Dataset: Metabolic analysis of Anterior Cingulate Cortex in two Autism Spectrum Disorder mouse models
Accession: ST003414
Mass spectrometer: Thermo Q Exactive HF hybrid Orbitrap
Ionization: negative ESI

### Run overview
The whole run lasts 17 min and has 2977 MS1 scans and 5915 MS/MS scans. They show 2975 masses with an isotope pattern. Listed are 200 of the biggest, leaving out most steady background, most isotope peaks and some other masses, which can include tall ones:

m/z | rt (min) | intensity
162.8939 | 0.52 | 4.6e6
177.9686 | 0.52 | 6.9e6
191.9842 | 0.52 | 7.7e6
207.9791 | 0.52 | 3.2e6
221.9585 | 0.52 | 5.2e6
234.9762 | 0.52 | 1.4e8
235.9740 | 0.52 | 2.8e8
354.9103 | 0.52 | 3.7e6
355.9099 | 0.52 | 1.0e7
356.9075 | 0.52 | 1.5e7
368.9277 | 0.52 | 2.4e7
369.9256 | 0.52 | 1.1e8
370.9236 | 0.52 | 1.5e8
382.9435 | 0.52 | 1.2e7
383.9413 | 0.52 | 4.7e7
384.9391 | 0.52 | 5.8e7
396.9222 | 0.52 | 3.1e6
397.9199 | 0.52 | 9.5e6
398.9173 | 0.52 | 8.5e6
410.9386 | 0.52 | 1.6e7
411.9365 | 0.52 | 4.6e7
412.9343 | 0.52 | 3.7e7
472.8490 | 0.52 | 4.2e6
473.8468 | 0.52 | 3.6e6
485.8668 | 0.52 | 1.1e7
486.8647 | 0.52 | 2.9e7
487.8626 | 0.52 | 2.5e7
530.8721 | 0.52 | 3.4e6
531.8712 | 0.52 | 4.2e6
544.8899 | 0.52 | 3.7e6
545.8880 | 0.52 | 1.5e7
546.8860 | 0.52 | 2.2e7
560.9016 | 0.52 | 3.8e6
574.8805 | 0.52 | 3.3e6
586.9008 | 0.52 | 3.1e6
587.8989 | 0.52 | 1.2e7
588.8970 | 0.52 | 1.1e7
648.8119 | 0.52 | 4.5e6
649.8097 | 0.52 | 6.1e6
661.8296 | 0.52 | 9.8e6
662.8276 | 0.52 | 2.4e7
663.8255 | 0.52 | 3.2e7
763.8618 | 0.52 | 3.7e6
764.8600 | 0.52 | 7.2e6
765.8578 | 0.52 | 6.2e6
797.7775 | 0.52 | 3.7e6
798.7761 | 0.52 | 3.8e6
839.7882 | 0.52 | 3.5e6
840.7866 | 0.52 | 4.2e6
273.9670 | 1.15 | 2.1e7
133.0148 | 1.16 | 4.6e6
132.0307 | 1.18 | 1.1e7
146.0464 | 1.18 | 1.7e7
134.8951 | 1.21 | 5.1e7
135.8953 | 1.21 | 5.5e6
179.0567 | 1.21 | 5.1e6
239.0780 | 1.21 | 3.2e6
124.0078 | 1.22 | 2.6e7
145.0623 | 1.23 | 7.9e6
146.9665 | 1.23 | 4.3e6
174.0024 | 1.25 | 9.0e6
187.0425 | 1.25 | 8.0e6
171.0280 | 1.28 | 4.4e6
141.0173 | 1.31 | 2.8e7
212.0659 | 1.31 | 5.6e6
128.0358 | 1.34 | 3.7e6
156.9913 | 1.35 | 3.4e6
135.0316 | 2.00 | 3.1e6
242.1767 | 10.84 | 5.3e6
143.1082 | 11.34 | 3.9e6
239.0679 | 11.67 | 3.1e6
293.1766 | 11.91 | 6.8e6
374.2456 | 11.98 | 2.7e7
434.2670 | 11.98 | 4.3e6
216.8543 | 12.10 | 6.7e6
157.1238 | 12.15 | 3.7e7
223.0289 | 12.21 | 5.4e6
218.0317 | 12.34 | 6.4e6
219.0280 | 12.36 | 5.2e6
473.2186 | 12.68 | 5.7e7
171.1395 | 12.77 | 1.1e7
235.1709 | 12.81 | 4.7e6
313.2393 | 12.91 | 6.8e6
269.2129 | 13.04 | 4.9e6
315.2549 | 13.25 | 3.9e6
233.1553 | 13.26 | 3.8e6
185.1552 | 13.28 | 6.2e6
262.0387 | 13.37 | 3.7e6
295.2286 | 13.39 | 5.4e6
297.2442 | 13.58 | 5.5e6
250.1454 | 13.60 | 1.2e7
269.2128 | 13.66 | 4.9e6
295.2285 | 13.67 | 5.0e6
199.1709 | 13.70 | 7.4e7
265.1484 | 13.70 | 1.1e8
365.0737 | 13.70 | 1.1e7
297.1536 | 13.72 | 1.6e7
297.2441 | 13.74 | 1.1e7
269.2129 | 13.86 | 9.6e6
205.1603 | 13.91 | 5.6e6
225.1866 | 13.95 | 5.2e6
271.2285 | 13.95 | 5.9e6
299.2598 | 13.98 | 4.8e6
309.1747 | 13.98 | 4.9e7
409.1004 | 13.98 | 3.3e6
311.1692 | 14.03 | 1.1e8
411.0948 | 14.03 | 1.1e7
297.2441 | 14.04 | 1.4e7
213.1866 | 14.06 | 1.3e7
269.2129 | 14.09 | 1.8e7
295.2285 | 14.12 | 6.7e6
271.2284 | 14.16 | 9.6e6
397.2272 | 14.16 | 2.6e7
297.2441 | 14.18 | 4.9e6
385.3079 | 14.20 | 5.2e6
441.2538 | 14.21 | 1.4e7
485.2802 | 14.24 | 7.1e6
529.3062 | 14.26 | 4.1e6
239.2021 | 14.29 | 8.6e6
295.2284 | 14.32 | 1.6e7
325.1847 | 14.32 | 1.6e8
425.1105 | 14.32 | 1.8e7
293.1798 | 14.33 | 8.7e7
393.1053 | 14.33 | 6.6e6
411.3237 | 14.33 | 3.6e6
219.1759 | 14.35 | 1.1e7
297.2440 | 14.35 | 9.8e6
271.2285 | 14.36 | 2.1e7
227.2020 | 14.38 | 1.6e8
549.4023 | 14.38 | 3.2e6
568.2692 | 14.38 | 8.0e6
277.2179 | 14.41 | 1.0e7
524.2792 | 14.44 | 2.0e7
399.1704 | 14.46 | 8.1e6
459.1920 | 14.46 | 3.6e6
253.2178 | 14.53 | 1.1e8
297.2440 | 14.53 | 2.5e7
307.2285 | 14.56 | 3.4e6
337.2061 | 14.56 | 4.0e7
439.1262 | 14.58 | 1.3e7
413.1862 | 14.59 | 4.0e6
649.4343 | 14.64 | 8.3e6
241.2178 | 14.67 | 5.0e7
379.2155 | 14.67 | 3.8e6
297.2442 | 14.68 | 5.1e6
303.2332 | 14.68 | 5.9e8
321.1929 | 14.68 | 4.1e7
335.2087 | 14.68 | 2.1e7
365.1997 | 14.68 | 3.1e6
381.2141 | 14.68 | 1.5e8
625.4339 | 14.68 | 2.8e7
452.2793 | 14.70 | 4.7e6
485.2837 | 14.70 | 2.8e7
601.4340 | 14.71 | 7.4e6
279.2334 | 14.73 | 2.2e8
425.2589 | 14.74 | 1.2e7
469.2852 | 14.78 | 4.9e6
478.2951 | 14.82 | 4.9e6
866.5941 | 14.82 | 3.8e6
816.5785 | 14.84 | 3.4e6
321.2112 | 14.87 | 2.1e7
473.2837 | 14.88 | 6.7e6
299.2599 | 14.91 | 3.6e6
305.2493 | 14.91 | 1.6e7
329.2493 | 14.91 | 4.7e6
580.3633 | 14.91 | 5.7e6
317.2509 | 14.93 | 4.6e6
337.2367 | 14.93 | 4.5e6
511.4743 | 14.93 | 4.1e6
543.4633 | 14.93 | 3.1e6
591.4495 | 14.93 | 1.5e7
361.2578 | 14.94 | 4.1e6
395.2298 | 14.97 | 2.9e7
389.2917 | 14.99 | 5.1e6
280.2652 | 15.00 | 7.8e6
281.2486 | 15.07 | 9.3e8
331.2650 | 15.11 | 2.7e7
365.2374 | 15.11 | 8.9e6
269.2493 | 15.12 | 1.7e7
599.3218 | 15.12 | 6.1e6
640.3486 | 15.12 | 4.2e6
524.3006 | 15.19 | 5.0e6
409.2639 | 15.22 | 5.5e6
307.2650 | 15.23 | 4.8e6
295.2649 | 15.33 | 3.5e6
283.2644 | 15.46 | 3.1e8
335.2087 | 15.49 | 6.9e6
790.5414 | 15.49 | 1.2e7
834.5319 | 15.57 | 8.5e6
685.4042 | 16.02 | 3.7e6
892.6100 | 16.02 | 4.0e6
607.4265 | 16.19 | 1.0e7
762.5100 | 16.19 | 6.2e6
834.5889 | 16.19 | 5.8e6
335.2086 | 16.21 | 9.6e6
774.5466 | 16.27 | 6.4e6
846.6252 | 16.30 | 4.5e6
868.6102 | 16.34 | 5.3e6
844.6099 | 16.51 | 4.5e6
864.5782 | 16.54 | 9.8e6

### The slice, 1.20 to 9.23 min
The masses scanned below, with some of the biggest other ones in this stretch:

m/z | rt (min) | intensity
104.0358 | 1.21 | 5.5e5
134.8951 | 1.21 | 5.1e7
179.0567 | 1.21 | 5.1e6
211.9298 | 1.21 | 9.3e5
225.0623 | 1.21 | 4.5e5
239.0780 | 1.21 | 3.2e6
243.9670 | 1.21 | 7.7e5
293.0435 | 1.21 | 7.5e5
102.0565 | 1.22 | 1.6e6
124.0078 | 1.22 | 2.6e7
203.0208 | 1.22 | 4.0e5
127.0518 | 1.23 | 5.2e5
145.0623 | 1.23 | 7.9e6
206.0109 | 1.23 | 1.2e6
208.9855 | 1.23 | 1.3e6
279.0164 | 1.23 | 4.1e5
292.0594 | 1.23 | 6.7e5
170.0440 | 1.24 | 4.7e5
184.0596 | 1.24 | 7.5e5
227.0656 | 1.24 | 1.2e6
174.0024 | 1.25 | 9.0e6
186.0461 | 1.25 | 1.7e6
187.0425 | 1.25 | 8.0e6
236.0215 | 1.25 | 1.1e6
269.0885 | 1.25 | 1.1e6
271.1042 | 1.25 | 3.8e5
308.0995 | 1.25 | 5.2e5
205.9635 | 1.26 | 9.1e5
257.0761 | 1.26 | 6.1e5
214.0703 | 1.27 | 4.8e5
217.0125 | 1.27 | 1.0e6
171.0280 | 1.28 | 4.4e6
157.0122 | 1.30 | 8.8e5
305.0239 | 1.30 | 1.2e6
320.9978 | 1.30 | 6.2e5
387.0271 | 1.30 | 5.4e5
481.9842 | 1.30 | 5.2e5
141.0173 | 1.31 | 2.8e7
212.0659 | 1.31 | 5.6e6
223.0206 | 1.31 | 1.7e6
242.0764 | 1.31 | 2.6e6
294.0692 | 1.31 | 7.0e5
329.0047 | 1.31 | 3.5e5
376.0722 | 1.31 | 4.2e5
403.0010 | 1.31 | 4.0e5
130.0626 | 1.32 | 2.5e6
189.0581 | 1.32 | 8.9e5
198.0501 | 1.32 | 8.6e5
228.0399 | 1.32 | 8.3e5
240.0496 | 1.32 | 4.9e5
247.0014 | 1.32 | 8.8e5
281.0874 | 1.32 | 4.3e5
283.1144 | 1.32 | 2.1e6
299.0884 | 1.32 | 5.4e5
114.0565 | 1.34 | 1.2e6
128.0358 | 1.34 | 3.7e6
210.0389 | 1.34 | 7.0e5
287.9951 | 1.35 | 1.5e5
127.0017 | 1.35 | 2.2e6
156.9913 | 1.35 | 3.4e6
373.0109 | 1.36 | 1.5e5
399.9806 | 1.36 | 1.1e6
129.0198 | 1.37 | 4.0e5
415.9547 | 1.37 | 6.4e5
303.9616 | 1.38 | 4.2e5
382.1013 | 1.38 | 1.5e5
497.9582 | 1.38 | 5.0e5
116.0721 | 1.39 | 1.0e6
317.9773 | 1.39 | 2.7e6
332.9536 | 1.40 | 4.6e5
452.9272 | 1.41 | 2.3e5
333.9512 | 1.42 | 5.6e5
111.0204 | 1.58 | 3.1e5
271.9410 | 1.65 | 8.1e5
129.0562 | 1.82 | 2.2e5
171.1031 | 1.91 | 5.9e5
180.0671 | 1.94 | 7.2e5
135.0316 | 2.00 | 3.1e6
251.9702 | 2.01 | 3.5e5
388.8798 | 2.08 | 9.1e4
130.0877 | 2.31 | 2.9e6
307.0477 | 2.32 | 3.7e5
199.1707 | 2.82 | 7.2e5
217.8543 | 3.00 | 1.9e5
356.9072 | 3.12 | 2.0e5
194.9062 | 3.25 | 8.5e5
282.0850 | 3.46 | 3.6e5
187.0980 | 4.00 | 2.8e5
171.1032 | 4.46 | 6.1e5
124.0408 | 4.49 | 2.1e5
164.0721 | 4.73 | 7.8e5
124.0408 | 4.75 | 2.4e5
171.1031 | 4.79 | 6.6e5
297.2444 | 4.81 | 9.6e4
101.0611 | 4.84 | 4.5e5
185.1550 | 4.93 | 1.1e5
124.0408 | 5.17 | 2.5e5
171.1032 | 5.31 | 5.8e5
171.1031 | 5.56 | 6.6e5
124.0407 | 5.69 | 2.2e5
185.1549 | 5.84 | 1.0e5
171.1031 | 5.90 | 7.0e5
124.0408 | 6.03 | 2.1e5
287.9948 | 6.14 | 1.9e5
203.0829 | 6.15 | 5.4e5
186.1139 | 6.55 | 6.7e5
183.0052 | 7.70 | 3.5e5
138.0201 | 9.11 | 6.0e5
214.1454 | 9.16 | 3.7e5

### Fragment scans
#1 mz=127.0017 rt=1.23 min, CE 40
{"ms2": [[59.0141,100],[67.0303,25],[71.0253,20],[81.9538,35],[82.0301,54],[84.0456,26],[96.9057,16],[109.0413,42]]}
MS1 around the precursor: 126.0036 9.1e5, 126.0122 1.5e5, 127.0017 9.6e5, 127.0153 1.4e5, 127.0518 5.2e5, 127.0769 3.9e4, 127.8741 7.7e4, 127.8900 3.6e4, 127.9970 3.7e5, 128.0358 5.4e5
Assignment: No annotation.

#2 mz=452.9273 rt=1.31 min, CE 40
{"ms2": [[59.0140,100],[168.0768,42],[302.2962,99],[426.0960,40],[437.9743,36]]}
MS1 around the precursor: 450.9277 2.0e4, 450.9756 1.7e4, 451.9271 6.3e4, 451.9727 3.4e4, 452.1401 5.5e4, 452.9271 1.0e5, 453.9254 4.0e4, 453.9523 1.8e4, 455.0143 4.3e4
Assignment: Tentative composition C20H9Cl4O4-. Much of the strong signal is not assigned to this ion.

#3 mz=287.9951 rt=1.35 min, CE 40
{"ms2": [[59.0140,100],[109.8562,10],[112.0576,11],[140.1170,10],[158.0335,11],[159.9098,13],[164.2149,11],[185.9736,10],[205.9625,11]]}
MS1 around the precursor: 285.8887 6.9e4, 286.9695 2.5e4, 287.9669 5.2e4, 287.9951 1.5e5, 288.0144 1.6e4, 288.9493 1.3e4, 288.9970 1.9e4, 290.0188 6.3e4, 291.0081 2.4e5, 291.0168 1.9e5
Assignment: Candidate ion formulas, none certain: C8H8N3O5P2- 0.13.

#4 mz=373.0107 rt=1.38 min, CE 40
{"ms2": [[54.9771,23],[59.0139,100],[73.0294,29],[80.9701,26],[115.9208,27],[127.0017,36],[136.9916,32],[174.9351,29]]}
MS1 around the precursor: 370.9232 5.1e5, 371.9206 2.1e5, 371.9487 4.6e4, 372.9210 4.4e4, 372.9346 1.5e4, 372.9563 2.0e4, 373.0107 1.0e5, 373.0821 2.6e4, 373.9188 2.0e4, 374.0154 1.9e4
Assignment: No confident match or formula. The spectrum may be mixed.

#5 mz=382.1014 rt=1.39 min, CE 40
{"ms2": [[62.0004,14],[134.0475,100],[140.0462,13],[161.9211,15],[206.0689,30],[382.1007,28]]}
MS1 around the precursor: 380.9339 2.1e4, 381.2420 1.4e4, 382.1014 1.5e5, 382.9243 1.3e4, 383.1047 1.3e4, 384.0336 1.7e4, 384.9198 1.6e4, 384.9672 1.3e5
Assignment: [M-H]- of C14H17N5O8; a weak lead is S-N6-succinyladenosine, O=C(O)CC(Nc1ncnc2c1ncn2C1OC(CO)C(O)C1O)C(=O)O or something close to it.
Fragment ions: 134.0475 C5H4N5-; 140.0462 C5H6N3O2-; 206.0689 C8H8N5O2-; 382.1007 precursor
Structure candidates for C14H17N5O8 [M-H]-, most likely first: S-N6-succinyladenosine, O=C(O)CC(Nc1ncnc2c1ncn2C1OC(CO)C(O)C1O)C(=O)O: 35%; other: 65%

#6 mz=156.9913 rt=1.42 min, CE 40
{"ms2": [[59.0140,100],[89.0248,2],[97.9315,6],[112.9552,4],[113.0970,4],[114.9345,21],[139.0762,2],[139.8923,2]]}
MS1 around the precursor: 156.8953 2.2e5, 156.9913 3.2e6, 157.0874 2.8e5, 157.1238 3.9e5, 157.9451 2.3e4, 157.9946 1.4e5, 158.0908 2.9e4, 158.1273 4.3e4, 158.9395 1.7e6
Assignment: Neutral losses: H3PO4 to 59.0140.

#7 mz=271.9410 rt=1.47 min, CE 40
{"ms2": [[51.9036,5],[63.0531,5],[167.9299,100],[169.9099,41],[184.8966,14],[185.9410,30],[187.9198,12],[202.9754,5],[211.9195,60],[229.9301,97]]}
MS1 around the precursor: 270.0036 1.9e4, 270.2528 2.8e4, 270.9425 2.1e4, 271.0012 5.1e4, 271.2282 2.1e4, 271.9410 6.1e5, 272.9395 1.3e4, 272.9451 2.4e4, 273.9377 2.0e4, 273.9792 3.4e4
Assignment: Reads as inorganic or metal-containing ion.

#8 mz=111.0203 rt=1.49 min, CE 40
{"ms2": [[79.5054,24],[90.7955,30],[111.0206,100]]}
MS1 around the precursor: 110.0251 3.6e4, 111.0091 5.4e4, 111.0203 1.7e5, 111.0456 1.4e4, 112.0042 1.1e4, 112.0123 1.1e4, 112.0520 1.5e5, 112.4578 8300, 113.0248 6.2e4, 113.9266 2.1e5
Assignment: The ion is C4H3N2O2-. This scan alone may not settle the call.

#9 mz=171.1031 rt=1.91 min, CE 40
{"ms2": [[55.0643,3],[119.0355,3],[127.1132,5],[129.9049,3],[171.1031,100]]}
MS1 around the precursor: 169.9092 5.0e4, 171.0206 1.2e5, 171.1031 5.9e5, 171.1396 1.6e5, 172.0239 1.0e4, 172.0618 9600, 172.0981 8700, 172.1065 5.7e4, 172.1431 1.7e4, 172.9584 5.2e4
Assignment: The ion is C9H15O3-.

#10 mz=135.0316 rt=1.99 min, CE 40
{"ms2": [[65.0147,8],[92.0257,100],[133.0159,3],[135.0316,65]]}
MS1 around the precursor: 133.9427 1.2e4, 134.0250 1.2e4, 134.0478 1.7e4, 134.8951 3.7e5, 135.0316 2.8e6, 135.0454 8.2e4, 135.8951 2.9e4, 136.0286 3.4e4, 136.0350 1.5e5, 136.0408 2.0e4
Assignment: C5H3N4O-; most likely C5H4N4O as [M-H]-. No structure assigned.
Fragment ions: 65.0147 C3HN2- loss of C2H2N2O; 92.0257 C4H2N3- loss of HNCO; 135.0316 precursor
Structure candidates for C5H4N4O [M-H]-, most likely first: Hypoxanthine, Oc1ncnc2nc[nH]c12: 26%; Allopurinol, Oc1ncnc2n[nH]cc12: 16%; 2-Hydroxypurine, O=c1ncc2[nH]cnc2[nH]1: 5%; other: 53%

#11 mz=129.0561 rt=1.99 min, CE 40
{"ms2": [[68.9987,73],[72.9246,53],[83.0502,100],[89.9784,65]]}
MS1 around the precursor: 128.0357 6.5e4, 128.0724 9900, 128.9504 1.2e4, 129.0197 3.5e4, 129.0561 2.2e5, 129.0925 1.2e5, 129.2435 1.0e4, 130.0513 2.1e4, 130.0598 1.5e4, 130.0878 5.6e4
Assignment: The ion is C6H9O3-.
Fragment ions: 68.9987 C3HO2- loss of C3H8O; 83.0502 C5H7O- loss of CH2O2

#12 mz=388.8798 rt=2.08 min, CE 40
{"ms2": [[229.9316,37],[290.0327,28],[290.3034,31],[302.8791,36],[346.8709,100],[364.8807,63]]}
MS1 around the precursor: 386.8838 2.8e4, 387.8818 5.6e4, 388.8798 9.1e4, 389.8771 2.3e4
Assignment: Reads as inorganic or metal-containing ion.

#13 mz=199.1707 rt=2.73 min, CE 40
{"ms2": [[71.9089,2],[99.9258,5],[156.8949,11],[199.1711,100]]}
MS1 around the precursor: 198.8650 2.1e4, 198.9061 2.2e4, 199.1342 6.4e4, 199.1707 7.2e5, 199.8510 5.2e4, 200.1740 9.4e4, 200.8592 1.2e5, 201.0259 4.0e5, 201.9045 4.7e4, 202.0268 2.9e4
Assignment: Tentative composition C12H23O2-. This scan alone may not settle the call.

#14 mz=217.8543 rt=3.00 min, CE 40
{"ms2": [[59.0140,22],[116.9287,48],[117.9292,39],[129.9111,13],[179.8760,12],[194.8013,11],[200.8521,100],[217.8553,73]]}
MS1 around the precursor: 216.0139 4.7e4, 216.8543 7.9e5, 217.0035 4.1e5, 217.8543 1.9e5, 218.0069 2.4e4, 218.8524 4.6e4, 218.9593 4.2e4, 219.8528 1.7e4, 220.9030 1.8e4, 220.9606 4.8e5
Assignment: Reads as inorganic or metal-containing ion.

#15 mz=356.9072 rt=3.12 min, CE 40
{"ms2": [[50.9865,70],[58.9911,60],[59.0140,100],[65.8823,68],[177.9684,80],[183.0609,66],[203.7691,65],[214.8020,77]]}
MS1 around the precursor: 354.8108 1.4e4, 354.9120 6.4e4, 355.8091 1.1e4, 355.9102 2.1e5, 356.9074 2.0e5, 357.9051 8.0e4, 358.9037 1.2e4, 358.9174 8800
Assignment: Reads as inorganic or metal-containing ion.

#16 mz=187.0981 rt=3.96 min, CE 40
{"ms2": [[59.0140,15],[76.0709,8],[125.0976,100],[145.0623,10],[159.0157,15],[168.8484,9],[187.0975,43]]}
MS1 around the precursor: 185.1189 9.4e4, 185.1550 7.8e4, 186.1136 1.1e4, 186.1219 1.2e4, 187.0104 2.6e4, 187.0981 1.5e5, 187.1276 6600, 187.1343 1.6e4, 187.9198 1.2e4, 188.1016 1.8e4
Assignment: The ion is C9H15O4-.
Fragment ions: 59.0140 C2H3O2-; 125.0976 C8H13O- loss of CH2O3; 187.0975 precursor

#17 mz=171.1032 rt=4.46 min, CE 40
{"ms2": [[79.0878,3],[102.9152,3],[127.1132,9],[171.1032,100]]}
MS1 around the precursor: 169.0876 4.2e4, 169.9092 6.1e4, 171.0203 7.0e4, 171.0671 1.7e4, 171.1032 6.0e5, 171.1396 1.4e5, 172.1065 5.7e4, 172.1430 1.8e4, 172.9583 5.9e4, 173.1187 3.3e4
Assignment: The ion is C9H15O3-.
Fragment ions: 127.1132 C8H15O- loss of CO2; 171.1032 precursor

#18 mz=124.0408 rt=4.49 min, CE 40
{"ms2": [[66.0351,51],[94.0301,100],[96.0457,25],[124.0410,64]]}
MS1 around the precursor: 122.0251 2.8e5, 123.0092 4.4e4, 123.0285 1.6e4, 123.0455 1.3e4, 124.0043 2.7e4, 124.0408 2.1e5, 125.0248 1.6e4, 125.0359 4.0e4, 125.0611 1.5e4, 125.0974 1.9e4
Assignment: The ion is C6H6NO2-.
Fragment ions: 66.0351 C4H4N- loss of C2H2O2; 94.0301 C5H4NO- loss of CH2O; 96.0457 C5H6NO- loss of CO; 124.0410 precursor

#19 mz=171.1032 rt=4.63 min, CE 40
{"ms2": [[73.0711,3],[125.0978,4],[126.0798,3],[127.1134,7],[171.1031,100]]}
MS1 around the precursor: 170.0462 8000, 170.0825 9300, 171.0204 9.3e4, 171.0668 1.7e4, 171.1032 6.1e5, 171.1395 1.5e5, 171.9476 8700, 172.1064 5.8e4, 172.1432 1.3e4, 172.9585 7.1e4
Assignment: The ion is C9H15O3-.
Fragment ions: 125.0978 C8H13O- loss of CH2O2; 127.1134 C8H15O- loss of CO2; 171.1031 precursor

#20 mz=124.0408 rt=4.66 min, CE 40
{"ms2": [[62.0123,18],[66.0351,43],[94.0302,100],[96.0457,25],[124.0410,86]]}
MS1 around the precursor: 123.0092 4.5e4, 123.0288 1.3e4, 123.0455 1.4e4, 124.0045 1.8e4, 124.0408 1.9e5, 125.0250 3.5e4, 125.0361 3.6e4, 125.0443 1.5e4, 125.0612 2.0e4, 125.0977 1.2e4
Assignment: The ion is C6H6NO2-.
Fragment ions: 66.0351 C4H4N- loss of C2H2O2; 94.0302 C5H4NO- loss of CH2O; 96.0457 C5H6NO- loss of CO; 124.0410 precursor

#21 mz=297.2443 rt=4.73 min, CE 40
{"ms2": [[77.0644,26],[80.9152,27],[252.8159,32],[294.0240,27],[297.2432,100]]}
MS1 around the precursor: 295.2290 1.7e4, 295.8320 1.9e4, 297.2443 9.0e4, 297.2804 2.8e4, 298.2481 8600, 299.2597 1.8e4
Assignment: Tentative composition C18H33O3-. Much of the strong signal is not assigned to this ion.

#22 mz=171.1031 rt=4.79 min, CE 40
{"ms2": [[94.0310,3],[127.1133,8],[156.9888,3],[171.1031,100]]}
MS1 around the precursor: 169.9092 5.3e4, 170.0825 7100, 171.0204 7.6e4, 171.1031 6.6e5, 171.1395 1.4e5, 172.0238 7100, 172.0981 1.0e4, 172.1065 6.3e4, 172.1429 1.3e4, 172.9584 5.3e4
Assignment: The ion is C9H15O3-.
Fragment ions: 127.1133 C8H15O- loss of CO2; 171.1031 precursor

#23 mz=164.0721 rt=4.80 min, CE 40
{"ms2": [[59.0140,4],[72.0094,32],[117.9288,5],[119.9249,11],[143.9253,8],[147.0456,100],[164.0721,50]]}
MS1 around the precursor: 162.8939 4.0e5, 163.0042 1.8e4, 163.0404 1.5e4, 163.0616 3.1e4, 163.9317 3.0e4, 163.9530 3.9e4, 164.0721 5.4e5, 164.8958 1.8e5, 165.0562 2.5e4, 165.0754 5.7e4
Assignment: [M-H]- of C9H11NO2: Phenylalanine, NC(Cc1ccccc1)C(=O)O. Likely class: Carboxylic acids and derivatives.
Fragment ions: 59.0140 C2H3O2- acetate or sugar cross-ring ion; 72.0094 C2H2NO2- loss of C7H8; 147.0456 C9H7O2- loss of NH3; 164.0721 precursor
Structure candidates for C9H11NO2 [M-H]-, most likely first: Phenylalanine, NC(Cc1ccccc1)C(=O)O: 95%; other: 5%

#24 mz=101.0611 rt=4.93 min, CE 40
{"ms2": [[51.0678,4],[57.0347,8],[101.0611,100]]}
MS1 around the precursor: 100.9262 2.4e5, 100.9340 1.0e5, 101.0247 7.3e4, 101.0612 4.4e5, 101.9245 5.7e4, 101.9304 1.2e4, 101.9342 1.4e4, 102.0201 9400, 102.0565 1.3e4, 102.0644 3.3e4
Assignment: C5H9O2-; most likely C5H10O2 as [M-H]-. No structure assigned.
Fragment ions: 57.0347 C3H5O- loss of C2H4O; 101.0611 precursor
Structure candidates for C5H10O2 [M-H]-, most likely first: isovalerate, CC(C)CC(=O)O: 6%; 2-methylbutanoate, CCC(C)C(=O)O: 3%; Pivalic acid, CC(C)(C)C(=O)O: 3%; other: 88%

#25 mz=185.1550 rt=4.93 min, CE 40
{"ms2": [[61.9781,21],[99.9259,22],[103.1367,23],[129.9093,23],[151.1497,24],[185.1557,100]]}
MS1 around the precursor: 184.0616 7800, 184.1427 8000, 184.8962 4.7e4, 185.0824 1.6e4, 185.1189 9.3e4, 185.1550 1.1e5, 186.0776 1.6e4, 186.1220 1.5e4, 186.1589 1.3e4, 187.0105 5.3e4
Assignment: Tentative composition C11H21O2-. The spectrum may be mixed.

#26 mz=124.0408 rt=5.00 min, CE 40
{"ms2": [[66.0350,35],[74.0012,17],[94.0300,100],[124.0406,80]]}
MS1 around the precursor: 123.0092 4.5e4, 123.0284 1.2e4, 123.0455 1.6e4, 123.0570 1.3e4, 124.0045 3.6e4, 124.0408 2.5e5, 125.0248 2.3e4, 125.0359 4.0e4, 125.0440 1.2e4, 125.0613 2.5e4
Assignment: The ion is C6H6NO2-.
Fragment ions: 66.0350 C4H4N- loss of C2H2O2; 94.0300 C5H4NO- loss of CH2O; 124.0406 precursor

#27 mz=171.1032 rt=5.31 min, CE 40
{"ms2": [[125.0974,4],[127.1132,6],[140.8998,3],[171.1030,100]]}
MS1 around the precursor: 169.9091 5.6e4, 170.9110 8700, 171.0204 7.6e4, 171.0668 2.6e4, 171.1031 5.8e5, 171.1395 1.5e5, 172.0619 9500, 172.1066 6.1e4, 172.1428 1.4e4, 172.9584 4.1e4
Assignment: The ion is C9H15O3-.
Fragment ions: 125.0974 C8H13O- loss of CH2O2; 127.1132 C8H15O- loss of CO2; 171.1030 precursor

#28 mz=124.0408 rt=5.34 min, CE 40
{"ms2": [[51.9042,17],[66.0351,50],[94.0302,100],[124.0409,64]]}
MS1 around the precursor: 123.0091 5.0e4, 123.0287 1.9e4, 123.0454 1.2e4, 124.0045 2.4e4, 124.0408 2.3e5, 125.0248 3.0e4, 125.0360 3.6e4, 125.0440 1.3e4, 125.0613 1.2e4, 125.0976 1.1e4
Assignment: The ion is C6H6NO2-.
Fragment ions: 66.0351 C4H4N- loss of C2H2O2; 94.0302 C5H4NO- loss of CH2O; 124.0409 precursor

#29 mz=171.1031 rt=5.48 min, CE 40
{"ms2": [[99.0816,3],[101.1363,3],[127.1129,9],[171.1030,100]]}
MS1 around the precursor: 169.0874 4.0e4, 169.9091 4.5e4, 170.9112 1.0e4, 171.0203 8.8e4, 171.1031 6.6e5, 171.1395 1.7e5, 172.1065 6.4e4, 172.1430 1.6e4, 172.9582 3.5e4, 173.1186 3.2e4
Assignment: The ion is C9H15O3-.
Fragment ions: 99.0816 C6H11O- loss of C3H4O2; 127.1129 C8H15O- loss of CO2; 171.1030 precursor

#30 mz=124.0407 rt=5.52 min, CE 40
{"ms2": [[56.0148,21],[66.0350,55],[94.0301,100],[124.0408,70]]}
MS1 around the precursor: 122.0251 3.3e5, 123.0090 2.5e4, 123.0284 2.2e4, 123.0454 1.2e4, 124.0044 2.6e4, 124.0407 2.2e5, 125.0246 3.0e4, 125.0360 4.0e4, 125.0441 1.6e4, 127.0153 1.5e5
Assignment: The ion is C6H6NO2-. Likely class: Organooxygen compounds.
Fragment ions: 56.0148 C2H2NO- loss of C4H4O; 66.0350 C4H4N- loss of C2H2O2; 94.0301 C5H4NO- loss of CH2O; 124.0408 precursor

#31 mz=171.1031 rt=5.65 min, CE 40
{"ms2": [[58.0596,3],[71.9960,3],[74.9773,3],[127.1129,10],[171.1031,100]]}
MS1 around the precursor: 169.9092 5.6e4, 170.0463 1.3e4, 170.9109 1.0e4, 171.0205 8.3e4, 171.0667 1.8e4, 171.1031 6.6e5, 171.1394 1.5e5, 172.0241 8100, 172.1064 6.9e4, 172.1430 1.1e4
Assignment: The ion is C9H15O3-.
Fragment ions: 127.1129 C8H15O- loss of CO2; 171.1031 precursor

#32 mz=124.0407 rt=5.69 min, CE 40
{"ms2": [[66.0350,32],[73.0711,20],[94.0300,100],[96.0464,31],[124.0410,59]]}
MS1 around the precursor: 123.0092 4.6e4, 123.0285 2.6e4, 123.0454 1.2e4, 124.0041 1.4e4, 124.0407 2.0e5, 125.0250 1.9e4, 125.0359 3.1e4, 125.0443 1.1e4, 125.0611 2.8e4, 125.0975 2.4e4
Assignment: The ion is C6H6NO2-.
Fragment ions: 66.0350 C4H4N- loss of C2H2O2; 94.0300 C5H4NO- loss of CH2O; 96.0464 C5H6NO- loss of CO; 124.0410 precursor

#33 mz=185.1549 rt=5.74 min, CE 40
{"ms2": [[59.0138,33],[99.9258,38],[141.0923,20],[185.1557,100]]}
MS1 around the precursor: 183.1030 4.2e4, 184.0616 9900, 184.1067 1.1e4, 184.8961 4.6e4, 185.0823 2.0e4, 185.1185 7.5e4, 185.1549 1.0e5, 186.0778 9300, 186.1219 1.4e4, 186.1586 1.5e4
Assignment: Tentative composition C11H21O2-. The spectrum may be mixed.
Fragment ions: 59.0138 C2H3O2-; 141.0923 C8H13O2- loss of C3H8; 185.1557 precursor

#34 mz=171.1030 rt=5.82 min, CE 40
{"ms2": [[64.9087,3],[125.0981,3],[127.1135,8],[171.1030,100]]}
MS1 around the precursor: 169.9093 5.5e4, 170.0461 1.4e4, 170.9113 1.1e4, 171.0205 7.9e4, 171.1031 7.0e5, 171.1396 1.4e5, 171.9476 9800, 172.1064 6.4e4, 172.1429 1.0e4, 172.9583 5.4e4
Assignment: The ion is C9H15O3-.
Fragment ions: 125.0981 C8H13O- loss of CH2O2; 127.1135 C8H15O- loss of CO2; 171.1030 precursor

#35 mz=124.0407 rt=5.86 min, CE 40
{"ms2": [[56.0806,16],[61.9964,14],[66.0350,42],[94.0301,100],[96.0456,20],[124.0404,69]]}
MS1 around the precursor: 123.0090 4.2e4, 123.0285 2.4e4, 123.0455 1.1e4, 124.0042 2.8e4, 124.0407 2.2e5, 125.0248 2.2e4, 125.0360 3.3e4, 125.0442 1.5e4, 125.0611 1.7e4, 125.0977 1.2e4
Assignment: The ion is C6H6NO2-.
Fragment ions: 66.0350 C4H4N- loss of C2H2O2; 94.0301 C5H4NO- loss of CH2O; 96.0456 C5H6NO- loss of CO; 124.0404 precursor

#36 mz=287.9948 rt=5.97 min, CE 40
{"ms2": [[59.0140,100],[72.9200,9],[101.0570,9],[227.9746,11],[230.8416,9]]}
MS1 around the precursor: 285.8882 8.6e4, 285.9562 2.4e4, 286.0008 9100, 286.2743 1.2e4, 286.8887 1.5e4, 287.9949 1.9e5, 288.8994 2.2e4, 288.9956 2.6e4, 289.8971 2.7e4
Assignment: Neutral losses: C2H4O2 to 227.9746.

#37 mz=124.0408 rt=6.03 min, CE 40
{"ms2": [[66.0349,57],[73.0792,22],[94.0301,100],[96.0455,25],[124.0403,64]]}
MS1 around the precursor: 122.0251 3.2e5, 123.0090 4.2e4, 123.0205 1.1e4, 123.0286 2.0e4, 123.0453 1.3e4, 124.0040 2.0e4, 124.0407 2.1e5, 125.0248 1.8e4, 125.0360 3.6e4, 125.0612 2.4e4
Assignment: The ion is C6H6NO2-.
Fragment ions: 66.0349 C4H4N- loss of C2H2O2; 94.0301 C5H4NO- loss of CH2O; 96.0455 C5H6NO- loss of CO; 124.0403 precursor

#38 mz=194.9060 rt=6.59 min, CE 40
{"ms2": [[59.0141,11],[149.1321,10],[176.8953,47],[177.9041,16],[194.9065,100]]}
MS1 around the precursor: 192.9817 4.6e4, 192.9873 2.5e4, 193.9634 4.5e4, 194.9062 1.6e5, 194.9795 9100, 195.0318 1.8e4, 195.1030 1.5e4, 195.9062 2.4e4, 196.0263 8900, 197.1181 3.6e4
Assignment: Reads as inorganic or metal-containing ion.

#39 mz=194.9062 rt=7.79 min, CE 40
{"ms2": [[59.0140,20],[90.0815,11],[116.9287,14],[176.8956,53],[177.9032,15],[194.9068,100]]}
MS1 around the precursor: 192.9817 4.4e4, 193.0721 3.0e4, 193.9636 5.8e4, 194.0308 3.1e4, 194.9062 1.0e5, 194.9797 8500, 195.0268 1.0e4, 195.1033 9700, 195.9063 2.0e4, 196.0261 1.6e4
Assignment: Reads as inorganic or metal-containing ion.

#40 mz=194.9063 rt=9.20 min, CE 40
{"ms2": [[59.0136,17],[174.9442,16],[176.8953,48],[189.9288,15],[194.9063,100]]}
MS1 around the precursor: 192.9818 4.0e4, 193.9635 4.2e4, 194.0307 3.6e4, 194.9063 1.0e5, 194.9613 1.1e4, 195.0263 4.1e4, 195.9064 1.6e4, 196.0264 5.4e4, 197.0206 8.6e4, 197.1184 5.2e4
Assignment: Reads as inorganic or metal-containing ion.

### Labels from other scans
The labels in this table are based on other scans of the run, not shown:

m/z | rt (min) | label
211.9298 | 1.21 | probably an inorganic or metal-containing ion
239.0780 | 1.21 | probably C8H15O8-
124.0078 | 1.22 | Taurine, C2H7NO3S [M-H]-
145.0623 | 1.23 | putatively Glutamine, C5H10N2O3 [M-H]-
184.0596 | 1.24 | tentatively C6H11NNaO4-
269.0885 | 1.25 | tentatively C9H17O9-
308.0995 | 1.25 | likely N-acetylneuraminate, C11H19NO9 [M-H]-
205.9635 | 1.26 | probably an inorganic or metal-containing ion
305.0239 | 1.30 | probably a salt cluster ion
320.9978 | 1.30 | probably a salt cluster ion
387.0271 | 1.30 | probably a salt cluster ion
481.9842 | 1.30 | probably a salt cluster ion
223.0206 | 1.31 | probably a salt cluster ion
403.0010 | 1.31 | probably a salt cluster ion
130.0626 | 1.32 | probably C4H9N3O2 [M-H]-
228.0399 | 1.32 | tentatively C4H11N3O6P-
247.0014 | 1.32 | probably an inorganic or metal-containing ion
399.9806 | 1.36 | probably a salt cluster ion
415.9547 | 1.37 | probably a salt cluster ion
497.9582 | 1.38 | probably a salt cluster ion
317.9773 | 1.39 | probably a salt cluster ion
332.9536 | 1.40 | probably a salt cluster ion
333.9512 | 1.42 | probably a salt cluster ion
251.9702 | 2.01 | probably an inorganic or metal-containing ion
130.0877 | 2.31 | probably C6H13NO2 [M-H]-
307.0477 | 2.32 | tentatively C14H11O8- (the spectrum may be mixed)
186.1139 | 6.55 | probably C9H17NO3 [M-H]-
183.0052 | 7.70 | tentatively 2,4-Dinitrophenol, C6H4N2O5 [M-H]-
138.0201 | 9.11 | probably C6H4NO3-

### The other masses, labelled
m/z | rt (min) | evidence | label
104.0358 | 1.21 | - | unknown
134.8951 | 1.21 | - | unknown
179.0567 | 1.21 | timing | probably [M-H]- of the molecule that gives 239.0780 (C6H12O6)
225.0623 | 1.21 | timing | probably [M+HCOO]- of the molecule that gives 239.0780 (C6H12O6)
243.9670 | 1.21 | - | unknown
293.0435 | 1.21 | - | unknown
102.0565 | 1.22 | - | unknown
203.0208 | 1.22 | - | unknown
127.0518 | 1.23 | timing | probably [M-H-H2O]- of the molecule that gives 145.0623 (putatively Glutamine)
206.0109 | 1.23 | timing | probably [M-H+CH3COONa]- of the molecule that gives 124.0078 (Taurine)
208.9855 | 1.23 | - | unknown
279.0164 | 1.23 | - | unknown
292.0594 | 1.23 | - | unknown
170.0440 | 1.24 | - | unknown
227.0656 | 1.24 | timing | probably [M-H+CH3COONa]- of the molecule that gives 145.0623 (putatively Glutamine)
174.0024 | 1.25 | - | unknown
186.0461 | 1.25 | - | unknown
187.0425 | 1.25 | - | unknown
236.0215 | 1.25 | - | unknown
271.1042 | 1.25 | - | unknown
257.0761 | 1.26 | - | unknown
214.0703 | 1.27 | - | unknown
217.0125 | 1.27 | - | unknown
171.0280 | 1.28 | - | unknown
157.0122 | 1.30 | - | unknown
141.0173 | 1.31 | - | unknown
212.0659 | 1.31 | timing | probably [M-H+CH3COONa]- of the molecule that gives 130.0626 (C4H9N3O2)
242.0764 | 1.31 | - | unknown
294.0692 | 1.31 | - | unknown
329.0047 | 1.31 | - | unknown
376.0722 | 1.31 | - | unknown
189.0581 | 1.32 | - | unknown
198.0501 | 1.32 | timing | probably [M-H+HCOONa]- of the molecule that gives 130.0626 (C4H9N3O2)
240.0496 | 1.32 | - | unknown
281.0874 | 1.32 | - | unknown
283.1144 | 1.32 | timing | probably [2M+Na-2H]- of the molecule that gives 130.0626 (C4H9N3O2)
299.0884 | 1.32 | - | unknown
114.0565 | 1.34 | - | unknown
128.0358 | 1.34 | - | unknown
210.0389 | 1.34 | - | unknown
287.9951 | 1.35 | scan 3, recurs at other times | unknown (perhaps background, or a peak's tail)
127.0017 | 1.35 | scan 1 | unknown
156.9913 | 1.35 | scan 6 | unknown
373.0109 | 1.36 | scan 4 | unknown
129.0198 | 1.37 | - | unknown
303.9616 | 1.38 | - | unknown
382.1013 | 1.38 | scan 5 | tentatively S-N6-succinyladenosine or an isomer, C14H17N5O8 [M-H]-
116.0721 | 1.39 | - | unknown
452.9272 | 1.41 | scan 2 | tentatively C20H9Cl4O4- (the spectrum may be mixed)
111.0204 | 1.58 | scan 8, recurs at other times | probably C4H3N2O2- (perhaps background, or a peak's tail)
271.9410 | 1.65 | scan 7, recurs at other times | probably an inorganic or metal-containing ion (perhaps background, or a peak's tail)
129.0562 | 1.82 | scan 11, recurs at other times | C6H9O3- (perhaps background, or a peak's tail)
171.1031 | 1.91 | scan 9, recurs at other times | probably C9H15O3- (perhaps background, or a peak's tail)
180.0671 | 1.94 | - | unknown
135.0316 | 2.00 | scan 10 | probably C5H4N4O [M-H]-
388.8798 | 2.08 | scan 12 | probably an inorganic or metal-containing ion
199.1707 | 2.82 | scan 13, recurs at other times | tentatively C12H23O2- (perhaps background, or a peak's tail)
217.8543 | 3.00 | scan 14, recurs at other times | probably an inorganic or metal-containing ion (perhaps background, or a peak's tail)
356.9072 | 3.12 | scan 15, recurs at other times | probably an inorganic or metal-containing ion (perhaps background, or a peak's tail)
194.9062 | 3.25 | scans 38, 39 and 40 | probably an inorganic or metal-containing ion
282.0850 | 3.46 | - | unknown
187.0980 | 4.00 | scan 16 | C9H15O4-
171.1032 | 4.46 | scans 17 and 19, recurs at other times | C9H15O3- (perhaps background, or a peak's tail)
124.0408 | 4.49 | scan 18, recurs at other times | C6H6NO2- (perhaps background, or a peak's tail)
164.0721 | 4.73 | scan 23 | Phenylalanine, C9H11NO2 [M-H]-
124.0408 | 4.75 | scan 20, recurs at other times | C6H6NO2- (perhaps background, or a peak's tail)
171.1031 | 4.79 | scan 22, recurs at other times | C9H15O3- (perhaps background, or a peak's tail)
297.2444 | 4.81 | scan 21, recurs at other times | tentatively C18H33O3- (the spectrum may be mixed) (perhaps background, or a peak's tail)
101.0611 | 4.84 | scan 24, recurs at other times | probably C5H10O2 [M-H]- (perhaps background, or a peak's tail)
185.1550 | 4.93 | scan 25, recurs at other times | tentatively C11H21O2- (the spectrum may be mixed) (perhaps background, or a peak's tail)
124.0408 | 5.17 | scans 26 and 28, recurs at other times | C6H6NO2- (perhaps background, or a peak's tail)
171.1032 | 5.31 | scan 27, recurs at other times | C9H15O3- (perhaps background, or a peak's tail)
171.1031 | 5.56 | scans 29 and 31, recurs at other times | C9H15O3- (perhaps background, or a peak's tail)
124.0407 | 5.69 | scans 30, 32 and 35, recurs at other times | C6H6NO2- (perhaps background, or a peak's tail)
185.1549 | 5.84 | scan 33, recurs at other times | tentatively C11H21O2- (the spectrum may be mixed) (perhaps background, or a peak's tail)
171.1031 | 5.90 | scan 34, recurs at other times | C9H15O3- (perhaps background, or a peak's tail)
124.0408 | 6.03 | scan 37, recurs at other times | C6H6NO2- (perhaps background, or a peak's tail)
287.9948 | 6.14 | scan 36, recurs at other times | unknown (perhaps background, or a peak's tail)
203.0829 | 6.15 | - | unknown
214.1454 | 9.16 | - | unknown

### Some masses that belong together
- At 1.21 min, 3 masses probably come from one molecule, C6H12O6: 239.0780 [M+CH3COO]-, 179.0567 [M-H]- and 225.0623 [M+HCOO]-.
- At 1.22 min, 2 masses probably come from one molecule, Taurine (C2H7NO3S): 124.0078 [M-H]- and 206.0109 [M-H+CH3COONa]-.
- At 1.23 min, 3 masses probably come from one molecule, putatively Glutamine (C5H10N2O3): 145.0623 [M-H]-, 227.0656 [M-H+CH3COONa]- and 127.0518 [M-H-H2O]-.
- At 1.32 min, 4 masses probably come from one molecule, C4H9N3O2: 130.0626 [M-H]-, 198.0501 [M-H+HCOONa]-, 212.0659 [M-H+CH3COONa]- and 283.1144 [2M+Na-2H]-.